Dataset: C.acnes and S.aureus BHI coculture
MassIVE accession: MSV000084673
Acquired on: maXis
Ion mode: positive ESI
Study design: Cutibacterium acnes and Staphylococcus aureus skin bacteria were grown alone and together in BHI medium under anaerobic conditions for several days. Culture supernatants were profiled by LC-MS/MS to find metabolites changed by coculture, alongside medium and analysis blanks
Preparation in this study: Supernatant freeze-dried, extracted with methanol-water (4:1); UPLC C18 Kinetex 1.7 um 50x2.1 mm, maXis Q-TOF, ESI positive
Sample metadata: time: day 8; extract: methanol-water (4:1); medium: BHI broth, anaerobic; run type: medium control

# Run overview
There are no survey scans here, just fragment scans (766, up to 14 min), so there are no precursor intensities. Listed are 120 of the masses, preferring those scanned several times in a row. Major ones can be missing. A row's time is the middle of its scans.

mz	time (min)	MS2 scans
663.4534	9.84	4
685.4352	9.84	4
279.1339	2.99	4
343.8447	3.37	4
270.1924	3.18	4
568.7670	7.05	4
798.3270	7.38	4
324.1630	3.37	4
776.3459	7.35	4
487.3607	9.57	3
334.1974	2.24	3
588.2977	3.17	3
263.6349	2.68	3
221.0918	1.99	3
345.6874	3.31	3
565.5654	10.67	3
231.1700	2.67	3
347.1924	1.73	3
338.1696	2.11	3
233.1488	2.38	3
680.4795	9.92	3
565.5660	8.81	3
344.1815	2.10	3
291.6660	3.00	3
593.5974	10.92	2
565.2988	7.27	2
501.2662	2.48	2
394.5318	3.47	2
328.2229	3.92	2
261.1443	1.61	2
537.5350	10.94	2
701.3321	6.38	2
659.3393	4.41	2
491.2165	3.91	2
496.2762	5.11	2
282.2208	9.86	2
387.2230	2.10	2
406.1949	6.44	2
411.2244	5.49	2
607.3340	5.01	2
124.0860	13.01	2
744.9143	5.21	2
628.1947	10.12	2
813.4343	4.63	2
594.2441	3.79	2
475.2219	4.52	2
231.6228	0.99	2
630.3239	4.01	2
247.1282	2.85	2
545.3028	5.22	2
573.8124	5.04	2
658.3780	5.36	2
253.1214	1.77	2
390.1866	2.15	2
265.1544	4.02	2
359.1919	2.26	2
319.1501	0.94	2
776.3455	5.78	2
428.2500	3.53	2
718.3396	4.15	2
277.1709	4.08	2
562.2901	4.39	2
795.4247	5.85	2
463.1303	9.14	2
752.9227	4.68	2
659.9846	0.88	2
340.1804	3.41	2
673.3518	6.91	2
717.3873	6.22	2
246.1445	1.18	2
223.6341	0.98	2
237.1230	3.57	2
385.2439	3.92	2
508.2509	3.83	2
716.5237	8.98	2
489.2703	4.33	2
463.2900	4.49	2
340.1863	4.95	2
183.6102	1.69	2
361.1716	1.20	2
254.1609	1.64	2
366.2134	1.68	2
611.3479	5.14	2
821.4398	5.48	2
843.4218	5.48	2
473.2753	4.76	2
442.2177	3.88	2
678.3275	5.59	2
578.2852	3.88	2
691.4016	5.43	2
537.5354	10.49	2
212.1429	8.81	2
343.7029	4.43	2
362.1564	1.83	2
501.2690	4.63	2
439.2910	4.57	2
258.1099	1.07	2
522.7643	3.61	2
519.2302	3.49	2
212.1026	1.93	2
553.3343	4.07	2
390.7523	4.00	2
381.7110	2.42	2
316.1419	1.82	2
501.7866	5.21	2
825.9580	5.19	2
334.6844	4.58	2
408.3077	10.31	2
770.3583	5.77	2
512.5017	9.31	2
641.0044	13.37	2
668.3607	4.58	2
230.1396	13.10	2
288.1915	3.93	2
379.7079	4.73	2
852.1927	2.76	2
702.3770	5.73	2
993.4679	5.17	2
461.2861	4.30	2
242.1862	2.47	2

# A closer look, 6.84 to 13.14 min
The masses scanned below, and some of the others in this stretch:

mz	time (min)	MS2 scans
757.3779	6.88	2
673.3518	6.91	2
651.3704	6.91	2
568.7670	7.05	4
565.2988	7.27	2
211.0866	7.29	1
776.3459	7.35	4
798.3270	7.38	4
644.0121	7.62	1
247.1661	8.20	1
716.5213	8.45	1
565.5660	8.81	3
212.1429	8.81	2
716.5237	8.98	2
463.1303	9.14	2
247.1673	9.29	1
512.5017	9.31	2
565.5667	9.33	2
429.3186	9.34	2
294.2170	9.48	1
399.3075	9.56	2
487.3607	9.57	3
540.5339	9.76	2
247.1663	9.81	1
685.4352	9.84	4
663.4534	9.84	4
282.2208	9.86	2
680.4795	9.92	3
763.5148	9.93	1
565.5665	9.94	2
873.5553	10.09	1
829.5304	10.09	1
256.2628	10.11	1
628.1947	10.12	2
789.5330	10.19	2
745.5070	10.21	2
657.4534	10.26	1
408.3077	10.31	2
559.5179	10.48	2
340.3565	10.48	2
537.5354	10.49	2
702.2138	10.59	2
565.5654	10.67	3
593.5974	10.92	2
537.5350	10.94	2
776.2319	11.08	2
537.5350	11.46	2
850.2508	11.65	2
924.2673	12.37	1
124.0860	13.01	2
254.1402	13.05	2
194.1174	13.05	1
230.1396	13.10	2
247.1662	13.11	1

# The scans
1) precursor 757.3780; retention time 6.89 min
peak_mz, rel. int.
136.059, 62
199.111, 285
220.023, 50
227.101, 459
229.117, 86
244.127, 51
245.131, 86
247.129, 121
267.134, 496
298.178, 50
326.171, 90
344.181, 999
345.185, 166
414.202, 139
Ion formula probably C37H53N6O11+. Confidence 0.78.
Peak formulas, by exact mass:
m/z 136.059 C4H10NO4+
m/z 199.111 C14H15O+
m/z 220.023 C10H6NO5+
m/z 227.101 C10H15N2O4+
m/z 229.117 C10H17N2O4+
m/z 245.131 C19H17+
m/z 344.181 C15H26N3O6+

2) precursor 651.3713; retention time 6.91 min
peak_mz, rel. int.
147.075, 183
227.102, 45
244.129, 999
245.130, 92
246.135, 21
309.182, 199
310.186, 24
Ion formula C31H51N6O9+; adduct and structure open. Confidence 0.95.
Peak formulas, by exact mass:
m/z 147.075 C5H11N2O3+
m/z 244.129 C10H18N3O4+
m/z 309.182 C17H21N6+

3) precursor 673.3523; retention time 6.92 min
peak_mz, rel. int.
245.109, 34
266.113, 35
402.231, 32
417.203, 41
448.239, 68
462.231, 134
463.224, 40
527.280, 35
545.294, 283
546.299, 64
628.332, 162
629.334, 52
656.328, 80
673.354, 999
C31H50N6NaO9+; most likely C31H50N6O9 as [M+Na]+. No structure assigned. Confidence 0.73.
Peak formulas, by exact mass:
m/z 463.224 C19H32N6NaO6+
m/z 673.354 precursor

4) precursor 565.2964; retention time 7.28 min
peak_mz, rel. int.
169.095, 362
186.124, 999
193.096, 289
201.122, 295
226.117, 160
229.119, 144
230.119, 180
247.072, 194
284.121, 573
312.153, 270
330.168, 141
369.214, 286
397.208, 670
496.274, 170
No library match. No formula scored well.

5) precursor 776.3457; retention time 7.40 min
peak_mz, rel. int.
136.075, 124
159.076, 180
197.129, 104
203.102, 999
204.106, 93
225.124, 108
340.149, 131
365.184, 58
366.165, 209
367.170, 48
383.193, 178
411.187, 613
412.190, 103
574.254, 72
C35H50N7O13+; most likely C35H49N7O13 as [M+H]+. No structure assigned. Confidence 0.87. Likely class: Polypeptides. A better scan would help confirm this.
Peak formulas, by exact mass:
m/z 136.075 C8H10NO+
m/z 159.076 C6H11N2O3+
m/z 365.184 C22H25N2O3+
m/z 411.187 C18H27N4O7+

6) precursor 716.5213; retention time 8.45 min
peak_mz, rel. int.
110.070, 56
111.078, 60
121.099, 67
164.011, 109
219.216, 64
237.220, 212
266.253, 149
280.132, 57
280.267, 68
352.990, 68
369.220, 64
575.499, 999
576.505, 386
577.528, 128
Lipid: PE 34:2 (C39H74NO8P, [M+H]+).
Peak formulas, by exact mass:
m/z 164.011 C4H7NO4P+
m/z 237.220 C16H29O+
m/z 280.132 C18H18NO2+
m/z 369.220 C27H29O+
m/z 575.499 C37H67O4+

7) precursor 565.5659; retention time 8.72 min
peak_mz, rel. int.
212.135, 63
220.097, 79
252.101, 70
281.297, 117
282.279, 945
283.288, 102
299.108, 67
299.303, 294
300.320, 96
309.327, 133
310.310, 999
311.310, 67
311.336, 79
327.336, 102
[M+H]+ of C36H72N2O2; a weak lead is N-[2-(hexadecanoylamino)ethyl]octadecanamide, CCCCCCCCCCCCCCCCCC(=O)NCCNC(=O)CCCCCCCCCCCCCCC or something close to it. Confidence 0.50. Likely class: Fatty Acyls.
Peak formulas, by exact mass:
m/z 282.279 C18H36NO+
m/z 299.303 C18H39N2O+
m/z 310.310 C20H40NO+
m/z 327.336 C20H43N2O+

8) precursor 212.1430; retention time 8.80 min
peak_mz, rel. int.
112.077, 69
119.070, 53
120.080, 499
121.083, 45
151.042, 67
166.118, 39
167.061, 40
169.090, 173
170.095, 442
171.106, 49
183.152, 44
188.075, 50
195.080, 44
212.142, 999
C15H18N+; most likely C15H17N as [M+H]+. No structure assigned. Confidence 0.93. Likely class: Benzene and substituted derivatives. A better scan would help confirm this.
Structure candidates for C15H17N [M+H]+, most likely first:
N-phenyl-4-propan-2-ylaniline, CC(C)c1ccc(Nc2ccccc2)cc1, p=48%
none of these, p=52%
Peak formulas, by exact mass:
m/z 120.080 C8H10N+ (C7H8 lost)
m/z 170.095 C12H12N+ (C3H6 lost)
m/z 212.142 precursor

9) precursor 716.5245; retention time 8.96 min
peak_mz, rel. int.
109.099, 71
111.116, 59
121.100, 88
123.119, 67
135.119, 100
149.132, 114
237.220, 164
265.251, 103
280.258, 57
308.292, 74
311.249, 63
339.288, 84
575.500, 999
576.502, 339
Level 3: PE 34:2 | C39H74NO8P | [M+H]+.
Peak formulas, by exact mass:
m/z 111.116 C8H15+
m/z 121.100 C9H13+
m/z 149.132 C11H17+
m/z 237.220 C16H29O+
m/z 265.251 C18H33O+
m/z 339.288 C21H39O3+
m/z 575.500 C37H67O4+

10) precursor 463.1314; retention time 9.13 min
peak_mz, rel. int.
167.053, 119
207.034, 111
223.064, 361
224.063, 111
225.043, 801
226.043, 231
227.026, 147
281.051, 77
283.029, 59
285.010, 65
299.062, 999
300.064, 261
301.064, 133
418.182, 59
Likely siloxane background ion. Confidence 0.92.

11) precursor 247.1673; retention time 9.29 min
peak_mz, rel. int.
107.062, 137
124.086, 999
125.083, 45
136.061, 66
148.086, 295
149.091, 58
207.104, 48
Ion formula probably C12H19N6+. Confidence 0.74.
Peak formulas, by exact mass:
m/z 124.086 C6H10N3+
m/z 136.061 C5H6N5+
m/z 148.086 C8H10N3+ (C4H9N3 lost)

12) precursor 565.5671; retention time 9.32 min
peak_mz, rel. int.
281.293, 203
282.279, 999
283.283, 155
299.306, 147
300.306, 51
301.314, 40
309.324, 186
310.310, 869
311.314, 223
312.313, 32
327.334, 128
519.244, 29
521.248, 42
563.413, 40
Likely N-[2-(hexadecanoylamino)ethyl]octadecanamide, CCCCCCCCCCCCCCCCCC(=O)NCCNC(=O)CCCCCCCCCCCCCCC or a close isomer (C36H72N2O2, [M+H]+). Confidence 0.74. Likely class: Fatty Acyls. A better scan would help confirm this.
Peak formulas, by exact mass:
m/z 281.293 C18H37N2+
m/z 282.279 C18H36NO+
m/z 309.324 C20H41N2+
m/z 310.310 C20H40NO+

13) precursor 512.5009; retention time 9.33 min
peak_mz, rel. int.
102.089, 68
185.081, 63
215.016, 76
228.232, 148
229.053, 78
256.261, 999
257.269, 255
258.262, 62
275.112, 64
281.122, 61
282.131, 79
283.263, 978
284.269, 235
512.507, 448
Ion formula probably C32H66NO3+. A better scan would help confirm this.

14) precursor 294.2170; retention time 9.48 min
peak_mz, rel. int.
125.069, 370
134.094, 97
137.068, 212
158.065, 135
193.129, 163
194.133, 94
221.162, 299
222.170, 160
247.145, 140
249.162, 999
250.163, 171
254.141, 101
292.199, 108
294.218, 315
Ion formula probably C16H28N3O2+. A better scan would help confirm this. Much of the strong signal is not assigned to this ion.

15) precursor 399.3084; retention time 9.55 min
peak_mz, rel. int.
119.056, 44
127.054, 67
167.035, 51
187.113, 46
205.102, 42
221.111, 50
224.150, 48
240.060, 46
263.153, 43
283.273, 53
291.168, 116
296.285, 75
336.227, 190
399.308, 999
Ion formula probably C21H44NaO5+. This ion alone may not settle the call.

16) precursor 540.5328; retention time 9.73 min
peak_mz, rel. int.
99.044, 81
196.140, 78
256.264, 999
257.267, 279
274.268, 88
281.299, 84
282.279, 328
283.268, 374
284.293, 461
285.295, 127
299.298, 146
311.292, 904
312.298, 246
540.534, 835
Ion formula probably C34H70NO3+. A better scan would help confirm this.

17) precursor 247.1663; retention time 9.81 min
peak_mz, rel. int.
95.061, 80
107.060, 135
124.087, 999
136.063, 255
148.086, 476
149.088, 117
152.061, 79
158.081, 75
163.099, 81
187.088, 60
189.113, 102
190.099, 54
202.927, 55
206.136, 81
Ion formula C12H19N6+; adduct and structure open. A better scan would help confirm this. Confidence 0.93.
Peak formulas, by exact mass:
m/z 95.061 C5H7N2+
m/z 107.060 C6H7N2+
m/z 124.087 C6H10N3+
m/z 148.086 C8H10N3+ (C4H9N3 lost)
m/z 189.113 C10H13N4+ (C2H6N2 lost)

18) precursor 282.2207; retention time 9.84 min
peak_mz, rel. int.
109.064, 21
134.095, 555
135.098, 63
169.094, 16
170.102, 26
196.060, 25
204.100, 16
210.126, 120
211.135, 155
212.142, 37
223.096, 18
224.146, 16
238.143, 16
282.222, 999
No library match. Candidate ion formulas, none certain: C20H28N+ 0.83. Top candidate: [M+H]+ of C20H27N. Assuming C20H28N+: fragments: 212.142 C15H18N+, 210.126 C15H16N+, 134.095 C9H12N+.

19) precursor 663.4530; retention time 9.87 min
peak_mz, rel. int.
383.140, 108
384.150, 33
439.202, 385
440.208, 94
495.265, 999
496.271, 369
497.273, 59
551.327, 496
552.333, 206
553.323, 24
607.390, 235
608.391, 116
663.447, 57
[M+H]+, C42H63O4P, CC(C)(C)c1ccc(OP(=O)(Oc2ccc(C(C)(C)C)cc2C(C)(C)C)Oc2ccc(C(C)(C)C)cc2C(C)(C)C)c(C(C)(C)C)c1, Tris(2,4-di-tert-butylphenyl)phosphate [level 2]. Compound class: Organic phosphoric acids and derivatives.
Peak formulas, by exact mass:
m/z 383.140 C22H24O4P+
m/z 439.202 C26H32O4P+
m/z 495.265 C30H40O4P+
m/z 551.327 C34H48O4P+
m/z 607.390 C38H56O4P+ (C4H8 lost)
m/z 663.447 precursor

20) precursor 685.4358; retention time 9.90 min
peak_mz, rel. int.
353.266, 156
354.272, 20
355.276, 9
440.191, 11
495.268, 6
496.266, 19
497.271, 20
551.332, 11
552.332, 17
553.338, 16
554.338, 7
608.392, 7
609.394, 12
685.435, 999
Comes out with scan 19, and together they fit one molecule, C42H63O4P, as [M+H]+ there and [M+Na]+ here. The ion is then C42H63NaO4P+.

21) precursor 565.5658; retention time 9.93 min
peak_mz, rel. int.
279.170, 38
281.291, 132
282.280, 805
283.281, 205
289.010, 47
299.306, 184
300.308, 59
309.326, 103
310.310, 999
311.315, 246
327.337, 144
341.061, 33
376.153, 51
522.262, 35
Ion formula C36H73N2O2+; adduct and structure open. A better scan would help confirm this.

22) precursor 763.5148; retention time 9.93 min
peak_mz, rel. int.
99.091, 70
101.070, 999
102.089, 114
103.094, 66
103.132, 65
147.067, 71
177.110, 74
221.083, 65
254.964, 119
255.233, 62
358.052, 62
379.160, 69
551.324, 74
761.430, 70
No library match. No formula scored well. Small ions: 101.070 C4H9N2O+, 99.091 C5H11N2+.

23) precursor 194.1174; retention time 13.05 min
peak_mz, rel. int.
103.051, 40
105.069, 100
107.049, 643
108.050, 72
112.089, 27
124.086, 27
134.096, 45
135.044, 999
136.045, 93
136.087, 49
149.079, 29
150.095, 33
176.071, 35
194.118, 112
Ion formula C11H16NO2+; adduct and structure open. Confidence 1.00.
Structure candidates, most likely first:
(4-carboxyphenyl)methyl-trimethylazanium, C[N+](C)(C)Cc1ccc(C(=O)O)cc1 as [M]+, p=14%
2-phenyl-2-(trimethylazaniumyl)acetate, C[N+](C)(C)C(C(=O)[O-])c1ccccc1 as [M+H]+, p=3%
C[N+](C)(C)CC(=O)c1ccc(O)cc1 as [M]+ (in silico), p=3%
none of these, p=80%
Peak formulas, by exact mass:
m/z 105.069 C8H9+ (C3H7NO2 lost)
m/z 107.049 C7H7O+ (C4H9NO lost)
m/z 134.096 C9H12N+ (C2H4O2 lost)
m/z 135.044 C8H7O2+ (C3H9N lost)
m/z 194.118 precursor

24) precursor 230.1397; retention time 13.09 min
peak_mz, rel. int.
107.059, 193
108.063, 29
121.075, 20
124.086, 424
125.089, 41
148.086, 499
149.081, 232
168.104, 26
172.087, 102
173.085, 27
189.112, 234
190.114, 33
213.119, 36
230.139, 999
Ion formula C12H16N5+; adduct and structure open. Confidence 1.00. Likely class: Diazines.
Peak formulas, by exact mass:
m/z 107.059 C6H7N2+
m/z 121.075 C7H9N2+
m/z 124.086 C6H10N3+
m/z 148.086 C8H10N3+ (C4H6N2 lost)
m/z 149.081 C7H9N4+ (C5H7N lost)
m/z 172.087 C10H10N3+ (C2H6N2 lost)
m/z 189.112 C10H13N4+ (C2H3N lost)
m/z 230.139 precursor

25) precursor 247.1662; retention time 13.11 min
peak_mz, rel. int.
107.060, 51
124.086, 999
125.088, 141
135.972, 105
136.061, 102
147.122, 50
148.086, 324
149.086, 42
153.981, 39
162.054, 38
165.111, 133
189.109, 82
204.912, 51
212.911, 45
Ion formula C12H19N6+; adduct and structure open. This ion alone may not settle the call. Confidence 0.97.
Peak formulas, by exact mass:
m/z 107.060 C6H7N2+
m/z 124.086 C6H10N3+
m/z 136.061 C5H6N5+
m/z 148.086 C8H10N3+ (C4H9N3 lost)

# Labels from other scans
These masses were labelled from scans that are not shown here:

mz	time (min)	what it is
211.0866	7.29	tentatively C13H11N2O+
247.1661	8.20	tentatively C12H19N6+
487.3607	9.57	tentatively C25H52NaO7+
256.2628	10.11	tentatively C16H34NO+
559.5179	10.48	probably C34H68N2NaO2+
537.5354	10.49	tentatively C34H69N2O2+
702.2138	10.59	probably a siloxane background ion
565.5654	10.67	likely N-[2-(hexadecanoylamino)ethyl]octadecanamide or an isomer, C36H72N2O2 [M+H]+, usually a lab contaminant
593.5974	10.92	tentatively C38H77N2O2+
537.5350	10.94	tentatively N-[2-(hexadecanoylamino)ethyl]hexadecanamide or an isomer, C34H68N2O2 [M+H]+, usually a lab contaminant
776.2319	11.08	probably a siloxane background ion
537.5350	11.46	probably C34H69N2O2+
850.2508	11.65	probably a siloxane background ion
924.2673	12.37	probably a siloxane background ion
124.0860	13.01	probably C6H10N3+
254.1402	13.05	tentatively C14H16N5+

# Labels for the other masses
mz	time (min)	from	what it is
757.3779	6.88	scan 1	tentatively C37H53N6O11+
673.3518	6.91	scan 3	probably C31H50N6O9 [M+Na]+
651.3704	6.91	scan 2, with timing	probably [M+H]+ of the molecule that gives 673.3518 (C31H50N6O9)
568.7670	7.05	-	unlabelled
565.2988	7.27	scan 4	unlabelled
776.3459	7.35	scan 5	probably C35H49N7O13 [M+H]+
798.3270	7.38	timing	probably [M+Na]+ of the molecule that gives 776.3459 (C35H49N7O13)
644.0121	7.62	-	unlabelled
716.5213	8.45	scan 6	PE 34:2, C39H74NO8P [M+H]+
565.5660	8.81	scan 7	tentatively N-[2-(hexadecanoylamino)ethyl]octadecanamide or an isomer, C36H72N2O2 [M+H]+, usually a lab contaminant
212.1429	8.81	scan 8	probably C15H17N [M+H]+
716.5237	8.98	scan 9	PE 34:2, C39H74NO8P [M+H]+
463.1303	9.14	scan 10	probably a siloxane background ion
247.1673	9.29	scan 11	tentatively C12H19N6+
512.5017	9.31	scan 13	tentatively C32H66NO3+
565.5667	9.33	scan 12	likely N-[2-(hexadecanoylamino)ethyl]octadecanamide or an isomer, C36H72N2O2 [M+H]+, usually a lab contaminant
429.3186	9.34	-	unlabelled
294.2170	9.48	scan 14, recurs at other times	tentatively C16H28N3O2+ (the spectrum may be mixed) (perhaps background, or a peak's tail)
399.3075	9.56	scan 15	tentatively C21H44NaO5+
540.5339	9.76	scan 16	tentatively C34H70NO3+
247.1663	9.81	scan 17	probably C12H19N6+
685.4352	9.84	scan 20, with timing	probably [M+Na]+ of the molecule that gives 663.4534 (putatively Tris(2,4-di-tert-butylphenyl)phosphate), usually a lab contaminant
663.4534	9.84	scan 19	putatively Tris(2,4-di-tert-butylphenyl)phosphate, C42H63O4P [M+H]+, usually a lab contaminant
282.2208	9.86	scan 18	unlabelled
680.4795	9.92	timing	probably [M+NH4]+ of the molecule that gives 663.4534 (putatively Tris(2,4-di-tert-butylphenyl)phosphate), usually a lab contaminant
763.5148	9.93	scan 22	unlabelled
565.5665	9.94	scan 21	probably C36H73N2O2+
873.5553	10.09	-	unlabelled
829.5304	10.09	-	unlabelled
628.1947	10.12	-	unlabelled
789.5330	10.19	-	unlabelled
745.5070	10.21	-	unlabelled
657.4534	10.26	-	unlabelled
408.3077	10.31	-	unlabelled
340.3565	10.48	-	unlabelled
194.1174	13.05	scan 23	C11H16NO2+
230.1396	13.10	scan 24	C12H16N5+
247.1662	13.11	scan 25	probably C12H19N6+

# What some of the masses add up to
- At 6.91 min, 2 masses probably come from one molecule, C31H50N6O9: 673.3518 [M+Na]+ and 651.3704 [M+H]+.
- At 7.35 min, 2 masses probably come from one molecule, C35H49N7O13: 776.3459 [M+H]+ and 798.3270 [M+Na]+.
- At 9.84 min, 3 masses probably come from one molecule, putatively Tris(2,4-di-tert-butylphenyl)phosphate (C42H63O4P), usually a lab contaminant: 663.4534 [M+H]+, 685.4352 [M+Na]+ and 680.4795 [M+NH4]+.